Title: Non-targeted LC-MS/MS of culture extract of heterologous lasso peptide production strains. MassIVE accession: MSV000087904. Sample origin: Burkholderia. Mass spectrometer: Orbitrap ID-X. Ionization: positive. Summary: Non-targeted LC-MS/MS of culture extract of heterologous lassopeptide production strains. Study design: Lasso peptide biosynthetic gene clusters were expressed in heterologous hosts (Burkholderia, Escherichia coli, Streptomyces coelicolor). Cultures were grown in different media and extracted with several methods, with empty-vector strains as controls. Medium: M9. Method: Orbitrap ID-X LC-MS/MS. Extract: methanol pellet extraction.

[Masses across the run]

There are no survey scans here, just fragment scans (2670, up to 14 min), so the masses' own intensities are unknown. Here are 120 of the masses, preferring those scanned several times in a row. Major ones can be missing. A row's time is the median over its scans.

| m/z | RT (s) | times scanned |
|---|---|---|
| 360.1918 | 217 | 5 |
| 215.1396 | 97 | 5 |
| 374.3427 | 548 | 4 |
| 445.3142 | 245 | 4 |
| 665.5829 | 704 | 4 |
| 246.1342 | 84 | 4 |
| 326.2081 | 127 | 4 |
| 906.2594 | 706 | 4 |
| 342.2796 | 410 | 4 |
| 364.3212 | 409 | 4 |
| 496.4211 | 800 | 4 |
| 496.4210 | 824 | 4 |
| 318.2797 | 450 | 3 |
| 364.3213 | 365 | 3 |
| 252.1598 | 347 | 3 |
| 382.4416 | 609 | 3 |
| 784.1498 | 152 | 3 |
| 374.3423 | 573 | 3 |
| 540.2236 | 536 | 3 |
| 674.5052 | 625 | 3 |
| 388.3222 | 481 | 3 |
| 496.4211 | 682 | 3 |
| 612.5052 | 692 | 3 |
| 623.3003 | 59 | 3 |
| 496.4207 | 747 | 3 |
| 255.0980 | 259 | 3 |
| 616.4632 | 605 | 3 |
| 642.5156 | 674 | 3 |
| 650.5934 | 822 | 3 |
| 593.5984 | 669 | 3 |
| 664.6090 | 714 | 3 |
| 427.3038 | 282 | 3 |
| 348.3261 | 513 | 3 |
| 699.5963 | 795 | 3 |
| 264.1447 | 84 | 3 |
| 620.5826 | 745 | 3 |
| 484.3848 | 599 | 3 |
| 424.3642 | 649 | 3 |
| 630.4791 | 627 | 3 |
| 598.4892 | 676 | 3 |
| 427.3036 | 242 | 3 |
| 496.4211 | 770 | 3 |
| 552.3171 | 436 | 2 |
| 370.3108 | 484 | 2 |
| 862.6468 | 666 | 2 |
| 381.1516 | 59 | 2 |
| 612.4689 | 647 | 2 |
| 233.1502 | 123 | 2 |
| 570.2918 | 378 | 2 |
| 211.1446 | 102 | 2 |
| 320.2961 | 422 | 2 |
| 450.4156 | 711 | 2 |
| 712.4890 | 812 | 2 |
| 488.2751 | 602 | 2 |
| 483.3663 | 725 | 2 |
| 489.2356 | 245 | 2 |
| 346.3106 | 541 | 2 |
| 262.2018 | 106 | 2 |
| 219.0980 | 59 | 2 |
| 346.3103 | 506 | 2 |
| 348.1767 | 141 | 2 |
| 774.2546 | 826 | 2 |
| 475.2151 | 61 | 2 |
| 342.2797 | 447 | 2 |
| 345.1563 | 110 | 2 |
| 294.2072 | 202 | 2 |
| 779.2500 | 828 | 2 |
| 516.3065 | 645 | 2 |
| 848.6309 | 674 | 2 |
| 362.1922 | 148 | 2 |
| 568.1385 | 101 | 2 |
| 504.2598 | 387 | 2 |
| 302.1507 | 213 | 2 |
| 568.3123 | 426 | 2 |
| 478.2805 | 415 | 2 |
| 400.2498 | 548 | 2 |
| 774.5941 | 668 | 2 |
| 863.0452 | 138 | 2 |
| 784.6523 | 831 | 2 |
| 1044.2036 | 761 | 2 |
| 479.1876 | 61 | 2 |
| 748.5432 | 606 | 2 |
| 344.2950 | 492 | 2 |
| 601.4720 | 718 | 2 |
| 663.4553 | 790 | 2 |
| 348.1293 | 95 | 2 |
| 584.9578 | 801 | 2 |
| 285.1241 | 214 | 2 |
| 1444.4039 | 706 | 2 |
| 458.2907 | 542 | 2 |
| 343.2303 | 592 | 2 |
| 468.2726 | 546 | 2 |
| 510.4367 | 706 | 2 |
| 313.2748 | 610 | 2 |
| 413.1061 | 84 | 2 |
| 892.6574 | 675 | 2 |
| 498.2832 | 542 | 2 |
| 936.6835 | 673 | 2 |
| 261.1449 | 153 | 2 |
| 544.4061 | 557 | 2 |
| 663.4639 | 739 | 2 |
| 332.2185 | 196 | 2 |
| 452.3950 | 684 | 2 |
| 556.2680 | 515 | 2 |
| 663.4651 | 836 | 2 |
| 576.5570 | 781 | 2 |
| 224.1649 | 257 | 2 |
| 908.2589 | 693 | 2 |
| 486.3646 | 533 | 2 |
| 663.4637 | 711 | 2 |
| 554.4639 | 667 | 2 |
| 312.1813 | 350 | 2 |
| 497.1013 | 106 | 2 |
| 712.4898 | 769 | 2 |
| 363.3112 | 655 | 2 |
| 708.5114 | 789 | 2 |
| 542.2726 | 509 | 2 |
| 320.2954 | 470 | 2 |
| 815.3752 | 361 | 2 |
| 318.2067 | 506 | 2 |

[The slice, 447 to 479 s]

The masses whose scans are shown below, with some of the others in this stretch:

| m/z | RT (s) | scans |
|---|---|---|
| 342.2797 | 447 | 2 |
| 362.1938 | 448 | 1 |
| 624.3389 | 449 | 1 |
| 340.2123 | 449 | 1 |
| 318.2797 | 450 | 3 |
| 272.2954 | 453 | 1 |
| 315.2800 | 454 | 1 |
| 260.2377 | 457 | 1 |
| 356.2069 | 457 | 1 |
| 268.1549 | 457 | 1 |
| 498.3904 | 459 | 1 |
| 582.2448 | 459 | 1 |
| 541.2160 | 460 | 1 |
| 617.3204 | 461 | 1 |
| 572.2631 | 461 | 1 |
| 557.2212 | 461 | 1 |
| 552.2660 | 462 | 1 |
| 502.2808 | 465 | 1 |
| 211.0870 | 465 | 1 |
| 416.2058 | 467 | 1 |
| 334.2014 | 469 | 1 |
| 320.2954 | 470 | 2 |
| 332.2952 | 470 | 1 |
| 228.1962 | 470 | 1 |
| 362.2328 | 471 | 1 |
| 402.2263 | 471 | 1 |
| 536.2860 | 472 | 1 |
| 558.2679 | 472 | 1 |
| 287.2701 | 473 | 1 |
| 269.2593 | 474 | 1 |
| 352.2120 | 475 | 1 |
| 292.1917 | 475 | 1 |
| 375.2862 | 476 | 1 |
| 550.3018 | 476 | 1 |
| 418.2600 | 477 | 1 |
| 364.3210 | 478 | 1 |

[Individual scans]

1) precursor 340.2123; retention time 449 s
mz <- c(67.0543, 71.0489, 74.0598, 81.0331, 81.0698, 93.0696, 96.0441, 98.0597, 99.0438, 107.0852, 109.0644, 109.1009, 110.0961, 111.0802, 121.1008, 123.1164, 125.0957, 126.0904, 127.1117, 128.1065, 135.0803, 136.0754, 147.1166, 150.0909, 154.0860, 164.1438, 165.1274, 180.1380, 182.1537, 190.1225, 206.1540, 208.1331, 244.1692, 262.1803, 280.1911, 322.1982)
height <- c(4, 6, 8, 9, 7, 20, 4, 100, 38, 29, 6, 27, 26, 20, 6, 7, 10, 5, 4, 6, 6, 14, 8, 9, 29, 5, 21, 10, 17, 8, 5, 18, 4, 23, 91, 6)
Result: Composition C18H30NO5+; not identified further. Estimated probability 0.98.
Fragment ions: 280.1911 C16H26NO3+ loss of C2H4O2; 262.1803 C16H24NO2+ loss of C2H6O3; 208.1331 C12H18NO2+; 206.1540 C13H20NO+; 190.1225 C12H16NO+; 182.1537 C11H20NO+; 180.1380 C11H18NO+; 165.1274 C11H17O+; 164.1438 C11H18N+; 154.0860 C8H12NO2+; 150.0909 C9H12NO+; 147.1166 C11H15+; 136.0754 C8H10NO+; 135.0803 C9H11O+; 128.1065 C7H14NO+; 126.0904 C7H12NO+; 125.0957 C8H13O+; 123.1164 C9H15+; 121.1008 C9H13+; 111.0802 C7H11O+; 110.0961 C7H12N+; 109.1009 C8H13+; 109.0644 C7H9O+; 107.0852 C8H11+; 99.0438 C5H7O2+; 98.0597 C5H8NO+; 96.0441 C5H6NO+; 93.0696 C7H9+; 81.0698 C6H9+; 81.0331 C5H5O+; 74.0598 C3H8NO+; 71.0489 C4H7O+; 67.0543 C5H7+

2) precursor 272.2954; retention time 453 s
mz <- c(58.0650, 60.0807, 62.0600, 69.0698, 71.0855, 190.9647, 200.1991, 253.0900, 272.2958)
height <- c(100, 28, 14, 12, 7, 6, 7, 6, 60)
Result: Likely formula C17H38NO ([M]+, ion C17H38NO+). Estimated probability 0.94.
Fragment ions: 272.2958 C17H38NO+ (precursor); 71.0855 C5H11+; 69.0698 C5H9+; 62.0600 C2H8NO+; 60.0807 C3H10N+; 58.0650 C3H8N+
Possible structures for C17H38NO [M]+ (probability): 2-hydroxytetradecyl(trimethyl)azanium, CCCCCCCCCCCCC(O)C[N+](C)(C)C 0.48; 14-hydroxytetradecyl(trimethyl)azanium, C[N+](C)(C)CCCCCCCCCCCCCCO 0.05; 3-hydroxytetradecyl(trimethyl)azanium, CCCCCCCCCCCC(O)CC[N+](C)(C)C 0.03; something else 0.44

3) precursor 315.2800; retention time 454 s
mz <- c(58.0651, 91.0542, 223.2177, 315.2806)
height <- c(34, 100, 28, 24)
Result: Composition C21H35N2+; not identified further. Estimated probability 1.00.
Fragment ions: 315.2806 C21H35N2+ (precursor); 223.2177 C14H27N2+ loss of C7H8; 91.0542 C7H7+; 58.0651 C3H8N+

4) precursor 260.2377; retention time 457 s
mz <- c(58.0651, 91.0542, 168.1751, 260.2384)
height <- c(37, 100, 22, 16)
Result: Composition C18H30N+; not identified further. Estimated probability 1.00.
Fragment ions: 260.2384 C18H30N+ (precursor); 168.1751 C11H22N+ loss of C7H8; 91.0542 C7H7+; 58.0651 C3H8N+

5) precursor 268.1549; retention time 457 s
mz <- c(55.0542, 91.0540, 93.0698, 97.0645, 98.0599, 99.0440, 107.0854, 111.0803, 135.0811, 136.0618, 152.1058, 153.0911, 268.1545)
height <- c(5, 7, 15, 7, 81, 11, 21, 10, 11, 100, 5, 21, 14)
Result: Composition C14H22NO4+; not identified further. May be an in-source fragment. Estimated probability 0.96.
Fragment ions: 268.1545 C14H22NO4+ (precursor); 153.0911 C9H13O2+; 135.0811 C9H11O+; 111.0803 C7H11O+; 107.0854 C8H11+; 99.0440 C5H7O2+; 98.0599 C5H8NO+; 97.0645 C6H9O+; 93.0698 C7H9+; 91.0540 C7H7+; 55.0542 C4H7+

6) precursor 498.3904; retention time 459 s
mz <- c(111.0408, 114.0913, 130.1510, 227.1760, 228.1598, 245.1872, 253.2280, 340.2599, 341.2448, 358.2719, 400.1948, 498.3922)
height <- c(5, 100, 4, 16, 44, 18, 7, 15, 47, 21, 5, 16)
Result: By mass alone: 114.0913 C6H12NO+. Formula candidates: C27H52N3O5+, score 0.37.

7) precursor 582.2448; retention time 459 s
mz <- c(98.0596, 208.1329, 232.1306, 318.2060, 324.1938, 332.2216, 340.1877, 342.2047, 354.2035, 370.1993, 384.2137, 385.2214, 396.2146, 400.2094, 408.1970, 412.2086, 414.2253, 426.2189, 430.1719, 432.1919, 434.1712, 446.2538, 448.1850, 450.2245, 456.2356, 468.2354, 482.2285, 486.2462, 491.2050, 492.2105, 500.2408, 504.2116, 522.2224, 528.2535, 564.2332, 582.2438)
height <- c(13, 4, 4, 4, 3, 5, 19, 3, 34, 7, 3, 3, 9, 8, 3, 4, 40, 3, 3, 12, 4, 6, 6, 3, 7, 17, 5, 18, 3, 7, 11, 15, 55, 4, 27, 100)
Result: Likely formula C27H42ClNO9 ([M+Na]+, ion C27H42ClNNaO9+). Estimated probability 0.99.
Fragment ions: 582.2438 C27H42ClNNaO9+ (precursor); 564.2332 C27H40ClNNaO8+ loss of H2O; 522.2224 C25H38ClNNaO7+ loss of C2H4O2; 504.2116 C25H36ClNNaO6+ loss of C2H6O3; 500.2408 C25H39ClNO7+ loss of C2H3NaO2; 492.2105 C24H36ClNNaO6+ loss of C3H6O3; 491.2050 C23H36ClO9+ loss of C4H6NNa; 448.1850 C22H32ClNNaO5+; 446.2538 C25H36NO6+; 434.1712 C21H30ClNNaO5+; 426.2189 C26H33ClNO2+; 385.2214 C20H33O7+; 332.2216 C20H30NO3+; 318.2060 C19H28NO3+; 232.1306 C12H19NNaO2+; 208.1329 C12H18NO2+; 98.0596 C5H8NO+

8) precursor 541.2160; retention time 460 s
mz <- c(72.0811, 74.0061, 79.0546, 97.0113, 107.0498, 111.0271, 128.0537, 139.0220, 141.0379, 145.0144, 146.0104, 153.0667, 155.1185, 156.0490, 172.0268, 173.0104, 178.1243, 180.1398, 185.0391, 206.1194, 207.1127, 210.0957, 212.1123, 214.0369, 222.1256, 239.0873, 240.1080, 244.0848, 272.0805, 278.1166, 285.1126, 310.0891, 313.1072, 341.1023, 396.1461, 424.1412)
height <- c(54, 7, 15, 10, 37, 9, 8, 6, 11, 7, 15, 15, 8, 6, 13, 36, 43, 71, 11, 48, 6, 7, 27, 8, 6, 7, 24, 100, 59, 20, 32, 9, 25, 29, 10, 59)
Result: Romidepsin, CC=C1NC(=O)C2CSSCCC=CC(CC(=O)NC(C(C)C)C(=O)N2)OC(=O)C(C(C)C)NC1=O or a close isomer (C24H36N4O6S2, [M+H]+). Estimated probability 0.98.
Fragment ions: 424.1412 C18H24N4O6S+•; 341.1023 C14H19N3O5S+•; 310.0891 C10H20N3O4S2+; 272.0805 C17H10N3O+; 244.0848 C7H18NO6S+; 240.1080 C9H22NO2S2+; 239.0873 C8H19N2O2S2+; 212.1123 C7H18NO6+; 207.1127 C11H15N2O2+; 172.0268 C3H10NO5S+; 155.1185 C8H15N2O+; 153.0667 C7H9N2O2+; 128.0537 C6H10NS+; 111.0271 C6H7S+; 107.0498 C7H7O+; 97.0113 C5H5S+; 79.0546 C6H7+; 74.0061 C2H4NS+; 72.0811 C4H10N+

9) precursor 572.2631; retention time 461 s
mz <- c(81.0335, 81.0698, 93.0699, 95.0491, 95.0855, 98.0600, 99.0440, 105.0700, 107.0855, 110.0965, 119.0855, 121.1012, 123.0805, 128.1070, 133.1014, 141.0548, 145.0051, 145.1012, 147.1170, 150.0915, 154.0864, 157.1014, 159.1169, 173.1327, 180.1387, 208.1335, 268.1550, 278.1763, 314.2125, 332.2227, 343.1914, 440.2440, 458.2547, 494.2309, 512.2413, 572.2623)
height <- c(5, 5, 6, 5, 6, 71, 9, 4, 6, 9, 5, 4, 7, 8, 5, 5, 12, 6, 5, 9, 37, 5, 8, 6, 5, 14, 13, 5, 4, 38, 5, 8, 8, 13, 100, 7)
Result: Likely formula C28H42ClNO9 ([M+H]+, ion C28H43ClNO9+). Estimated probability 0.93.
Fragment ions: 572.2623 C28H43ClNO9+ (precursor); 512.2413 C26H39ClNO7+ loss of C2H4O2; 494.2309 C26H37ClNO6+ loss of C2H6O3; 458.2547 C26H36NO6+; 440.2440 C26H34NO5+; 343.1914 C21H27O4+; 332.2227 C20H30NO3+; 268.1550 C14H22NO4+; 208.1335 C12H18NO2+; 180.1387 C11H18NO+; 173.1327 C13H17+; 159.1169 C12H15+; 157.1014 C12H13+; 154.0864 C8H12NO2+; 150.0915 C9H12NO+; 147.1170 C11H15+; 145.1012 C11H13+; 145.0051 C6H6ClO2+; 141.0548 C7H9O3+; 133.1014 C10H13+; 128.1070 C7H14NO+; 123.0805 C8H11O+; 121.1012 C9H13+; 119.0855 C9H11+; 110.0965 C7H12N+; 107.0855 C8H11+; 105.0700 C8H9+; 99.0440 C5H7O2+; 98.0600 C5H8NO+; 95.0855 C7H11+; 95.0491 C6H7O+; 93.0699 C7H9+; 81.0698 C6H9+; 81.0335 C5H5O+
Possible structures for C28H42ClNO9 [M+H]+ (probability): Thailanstatin B, CC(=O)OC(C)C=CC(=O)NC1CC(C)C(CC=C(C)C=CC2OC(CC(=O)O)CC(O)(CCl)C2O)OC1C 0.56; something else 0.44

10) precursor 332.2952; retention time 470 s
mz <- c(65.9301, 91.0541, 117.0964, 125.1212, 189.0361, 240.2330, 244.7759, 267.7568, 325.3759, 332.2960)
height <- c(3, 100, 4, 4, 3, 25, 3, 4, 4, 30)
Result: Composition C22H38NO+; not identified further. Estimated probability 0.99.
Fragment ions: 332.2960 C22H38NO+ (precursor); 240.2330 C15H30NO+ loss of C7H8; 91.0541 C7H7+
Possible structures for C22H37NO [M+H]+ (probability): N-Benzylpentadecanamide, CCCCCCCCCCCCCCC(=O)NCc1ccccc1 0.14; CC(C)CCC1(CCNCc2ccccc2)CCOC(C(C)C)C1 0.05; something else 0.81

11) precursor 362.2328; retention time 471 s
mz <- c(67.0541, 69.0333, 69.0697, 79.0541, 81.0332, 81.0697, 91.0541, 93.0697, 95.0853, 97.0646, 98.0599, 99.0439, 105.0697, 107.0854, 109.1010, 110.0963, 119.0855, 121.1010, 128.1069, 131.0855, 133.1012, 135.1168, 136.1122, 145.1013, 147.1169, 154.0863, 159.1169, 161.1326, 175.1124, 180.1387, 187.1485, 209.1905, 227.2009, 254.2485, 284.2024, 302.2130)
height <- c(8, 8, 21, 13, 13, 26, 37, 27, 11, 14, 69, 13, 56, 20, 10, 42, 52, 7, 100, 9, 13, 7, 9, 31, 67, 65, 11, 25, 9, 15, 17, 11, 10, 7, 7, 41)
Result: Composition C21H32NO4+; not identified further. Estimated probability 1.00.
Fragment ions: 227.2009 C14H27O2+; 209.1905 C14H25O+; 187.1485 C14H19+; 180.1387 C11H18NO+; 175.1124 C12H15O+; 161.1326 C12H17+; 159.1169 C12H15+; 154.0863 C8H12NO2+; 147.1169 C11H15+; 145.1013 C11H13+; 136.1122 C9H14N+; 135.1168 C10H15+; 133.1012 C10H13+; 131.0855 C10H11+; 128.1069 C7H14NO+; 121.1010 C9H13+; 119.0855 C9H11+; 110.0963 C7H12N+; 109.1010 C8H13+; 107.0854 C8H11+; 105.0697 C8H9+; 99.0439 C5H7O2+; 98.0599 C5H8NO+; 97.0646 C6H9O+; 95.0853 C7H11+; 93.0697 C7H9+; 91.0541 C7H7+; 81.0697 C6H9+; 81.0332 C5H5O+; 79.0541 C6H7+; 69.0697 C5H9+; 69.0333 C4H5O+; 67.0541 C5H7+

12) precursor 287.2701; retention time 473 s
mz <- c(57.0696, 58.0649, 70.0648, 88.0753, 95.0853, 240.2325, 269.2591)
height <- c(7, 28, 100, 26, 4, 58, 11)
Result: Likely formula C16H34N2O2 ([M+H]+, ion C16H35N2O2+). Estimated probability 0.99.
Fragment ions: 269.2591 C16H33N2O+ loss of H2O; 240.2325 C15H30NO+ loss of CH5NO; 95.0853 C7H11+; 88.0753 C4H10NO+; 70.0648 C4H8N+; 58.0649 C3H8N+; 57.0696 C4H9+

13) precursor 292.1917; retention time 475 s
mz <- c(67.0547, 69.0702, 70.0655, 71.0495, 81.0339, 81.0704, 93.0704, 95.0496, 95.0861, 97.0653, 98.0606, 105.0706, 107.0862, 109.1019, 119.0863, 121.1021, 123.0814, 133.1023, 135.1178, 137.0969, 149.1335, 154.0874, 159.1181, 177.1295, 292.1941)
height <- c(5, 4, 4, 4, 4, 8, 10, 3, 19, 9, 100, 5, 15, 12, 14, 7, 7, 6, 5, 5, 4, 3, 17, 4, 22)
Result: Composition C17H26NO3+; not identified further. Estimated probability 1.00.
Fragment ions: 137.0969 C9H13O+; 119.0863 C9H11+; 109.1019 C8H13+; 107.0862 C8H11+; 105.0706 C8H9+; 98.0606 C5H8NO+; 97.0653 C6H9O+; 95.0861 C7H11+; 93.0704 C7H9+; 81.0704 C6H9+; 81.0339 C5H5O+; 69.0702 C5H9+; 67.0547 C5H7+

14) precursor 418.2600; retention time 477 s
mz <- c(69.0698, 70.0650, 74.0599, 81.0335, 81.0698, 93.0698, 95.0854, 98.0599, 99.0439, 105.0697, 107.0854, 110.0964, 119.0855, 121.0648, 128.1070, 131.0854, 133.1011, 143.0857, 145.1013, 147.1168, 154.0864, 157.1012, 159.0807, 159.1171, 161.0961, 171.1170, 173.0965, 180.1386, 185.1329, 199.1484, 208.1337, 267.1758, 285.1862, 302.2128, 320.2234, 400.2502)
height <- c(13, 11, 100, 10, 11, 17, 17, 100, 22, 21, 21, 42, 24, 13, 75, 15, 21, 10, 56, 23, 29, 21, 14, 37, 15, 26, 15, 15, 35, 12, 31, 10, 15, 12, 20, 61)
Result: Likely formula C24H35NO5 ([M+H]+, ion C24H36NO5+). Estimated probability 0.84.
Fragment ions: 208.1337 C12H18NO2+; 199.1484 C15H19+; 185.1329 C14H17+; 180.1386 C11H18NO+; 173.0965 C12H13O+; 171.1170 C13H15+; 161.0961 C11H13O+; 159.1171 C12H15+; 159.0807 C11H11O+; 157.1012 C12H13+; 154.0864 C8H12NO2+; 147.1168 C11H15+; 145.1013 C11H13+; 143.0857 C11H11+; 133.1011 C10H13+; 131.0854 C10H11+; 128.1070 C7H14NO+; 121.0648 C8H9O+; 119.0855 C9H11+; 110.0964 C7H12N+; 107.0854 C8H11+; 105.0697 C8H9+; 99.0439 C5H7O2+; 98.0599 C5H8NO+; 95.0854 C7H11+; 93.0698 C7H9+; 81.0698 C6H9+; 81.0335 C5H5O+; 74.0599 C3H8NO+; 70.0650 C4H8N+; 69.0698 C5H9+
Possible structures for C24H35NO5 [M+H]+ (probability): CC(C=CC1CC(C)=CC(=O)O1)=CCC1OC(C)C(NC(=O)C=CC(C)O)CC1C (in silico) 0.09; CC(=O)C=CC(=O)NC1CC(C)C(CC=C(C)C=CC2CC3(CCO2)CO3)OC1C 0.09; something else 0.82

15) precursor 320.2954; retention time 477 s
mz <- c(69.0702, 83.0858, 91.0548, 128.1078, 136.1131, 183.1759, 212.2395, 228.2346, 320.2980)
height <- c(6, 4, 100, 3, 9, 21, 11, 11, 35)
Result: Likely formula C21H38NO ([M]+, ion C21H38NO+). Estimated probability 0.70.
Fragment ions: 320.2980 C21H38NO+ (precursor); 91.0548 C7H7+; 69.0702 C5H9+

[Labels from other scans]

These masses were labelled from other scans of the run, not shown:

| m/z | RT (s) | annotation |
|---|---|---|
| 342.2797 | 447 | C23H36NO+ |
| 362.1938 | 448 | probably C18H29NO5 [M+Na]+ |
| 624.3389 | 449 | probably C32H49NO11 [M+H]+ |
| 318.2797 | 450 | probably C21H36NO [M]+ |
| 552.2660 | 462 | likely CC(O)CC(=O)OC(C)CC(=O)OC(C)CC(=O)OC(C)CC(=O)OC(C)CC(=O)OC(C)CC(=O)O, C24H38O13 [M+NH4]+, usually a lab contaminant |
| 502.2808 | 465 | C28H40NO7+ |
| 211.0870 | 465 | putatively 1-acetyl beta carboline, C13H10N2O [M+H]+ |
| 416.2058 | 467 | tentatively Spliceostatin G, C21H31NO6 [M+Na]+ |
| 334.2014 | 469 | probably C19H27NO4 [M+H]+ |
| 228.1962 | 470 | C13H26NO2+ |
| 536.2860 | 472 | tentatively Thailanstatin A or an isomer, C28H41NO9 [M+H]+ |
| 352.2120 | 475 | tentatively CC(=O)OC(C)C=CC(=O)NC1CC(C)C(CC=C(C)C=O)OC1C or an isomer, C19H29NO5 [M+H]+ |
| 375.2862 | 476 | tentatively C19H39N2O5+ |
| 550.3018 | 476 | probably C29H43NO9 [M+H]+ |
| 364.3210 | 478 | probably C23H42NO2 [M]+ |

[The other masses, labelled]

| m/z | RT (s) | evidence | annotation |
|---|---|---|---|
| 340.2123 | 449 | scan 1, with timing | probably [M+H]+ of the molecule that gives 362.1938 (C18H29NO5) |
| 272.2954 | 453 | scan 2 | probably C17H38NO [M]+ |
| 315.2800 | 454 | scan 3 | C21H35N2+ |
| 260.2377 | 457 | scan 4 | C18H30N+ |
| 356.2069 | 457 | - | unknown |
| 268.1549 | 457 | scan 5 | C14H22NO4+ |
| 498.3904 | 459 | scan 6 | unknown |
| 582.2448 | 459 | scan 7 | probably C27H42ClNO9 [M+Na]+ |
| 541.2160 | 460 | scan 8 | Romidepsin or an isomer, C24H36N4O6S2 [M+H]+ |
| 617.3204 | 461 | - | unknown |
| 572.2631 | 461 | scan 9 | probably C28H42ClNO9 [M+H]+ |
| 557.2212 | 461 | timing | probably [M+Na]+ of the molecule that gives 552.2660 (C24H38O13), usually a lab contaminant |
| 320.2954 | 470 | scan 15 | probably C21H38NO [M]+ |
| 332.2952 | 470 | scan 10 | C22H38NO+ |
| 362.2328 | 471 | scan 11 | C21H32NO4+ |
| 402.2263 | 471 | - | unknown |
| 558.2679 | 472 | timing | probably [M+Na]+ of the molecule that gives 536.2860 (tentatively Thailanstatin A or an isomer) |
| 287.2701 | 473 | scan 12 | probably C16H34N2O2 [M+H]+ |
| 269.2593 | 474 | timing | probably [M+H-H2O]+ of the molecule that gives 287.2701 (C16H34N2O2) |
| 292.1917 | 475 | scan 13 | C17H26NO3+ |
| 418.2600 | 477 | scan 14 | probably C24H35NO5 [M+H]+ |

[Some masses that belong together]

- At 448 s, 2 masses probably come from one molecule, C18H29NO5: 362.1938 [M+Na]+ and 340.2123 [M+H]+.
- At 462 s, 2 masses probably come from one molecule, likely CC(O)CC(=O)OC(C)CC(=O)OC(C)CC(=O)OC(C)CC(=O)OC(C)CC(=O)OC(C)CC(=O)O (C24H38O13), usually a lab contaminant: 552.2660 [M+NH4]+ and 557.2212 [M+Na]+.
- At 472 s, 2 masses probably come from one molecule, tentatively Thailanstatin A or an isomer (C28H41NO9): 536.2860 [M+H]+ and 558.2679 [M+Na]+.
- At 473 s, 2 masses probably come from one molecule, C16H34N2O2: 287.2701 [M+H]+ and 269.2593 [M+H-H2O]+.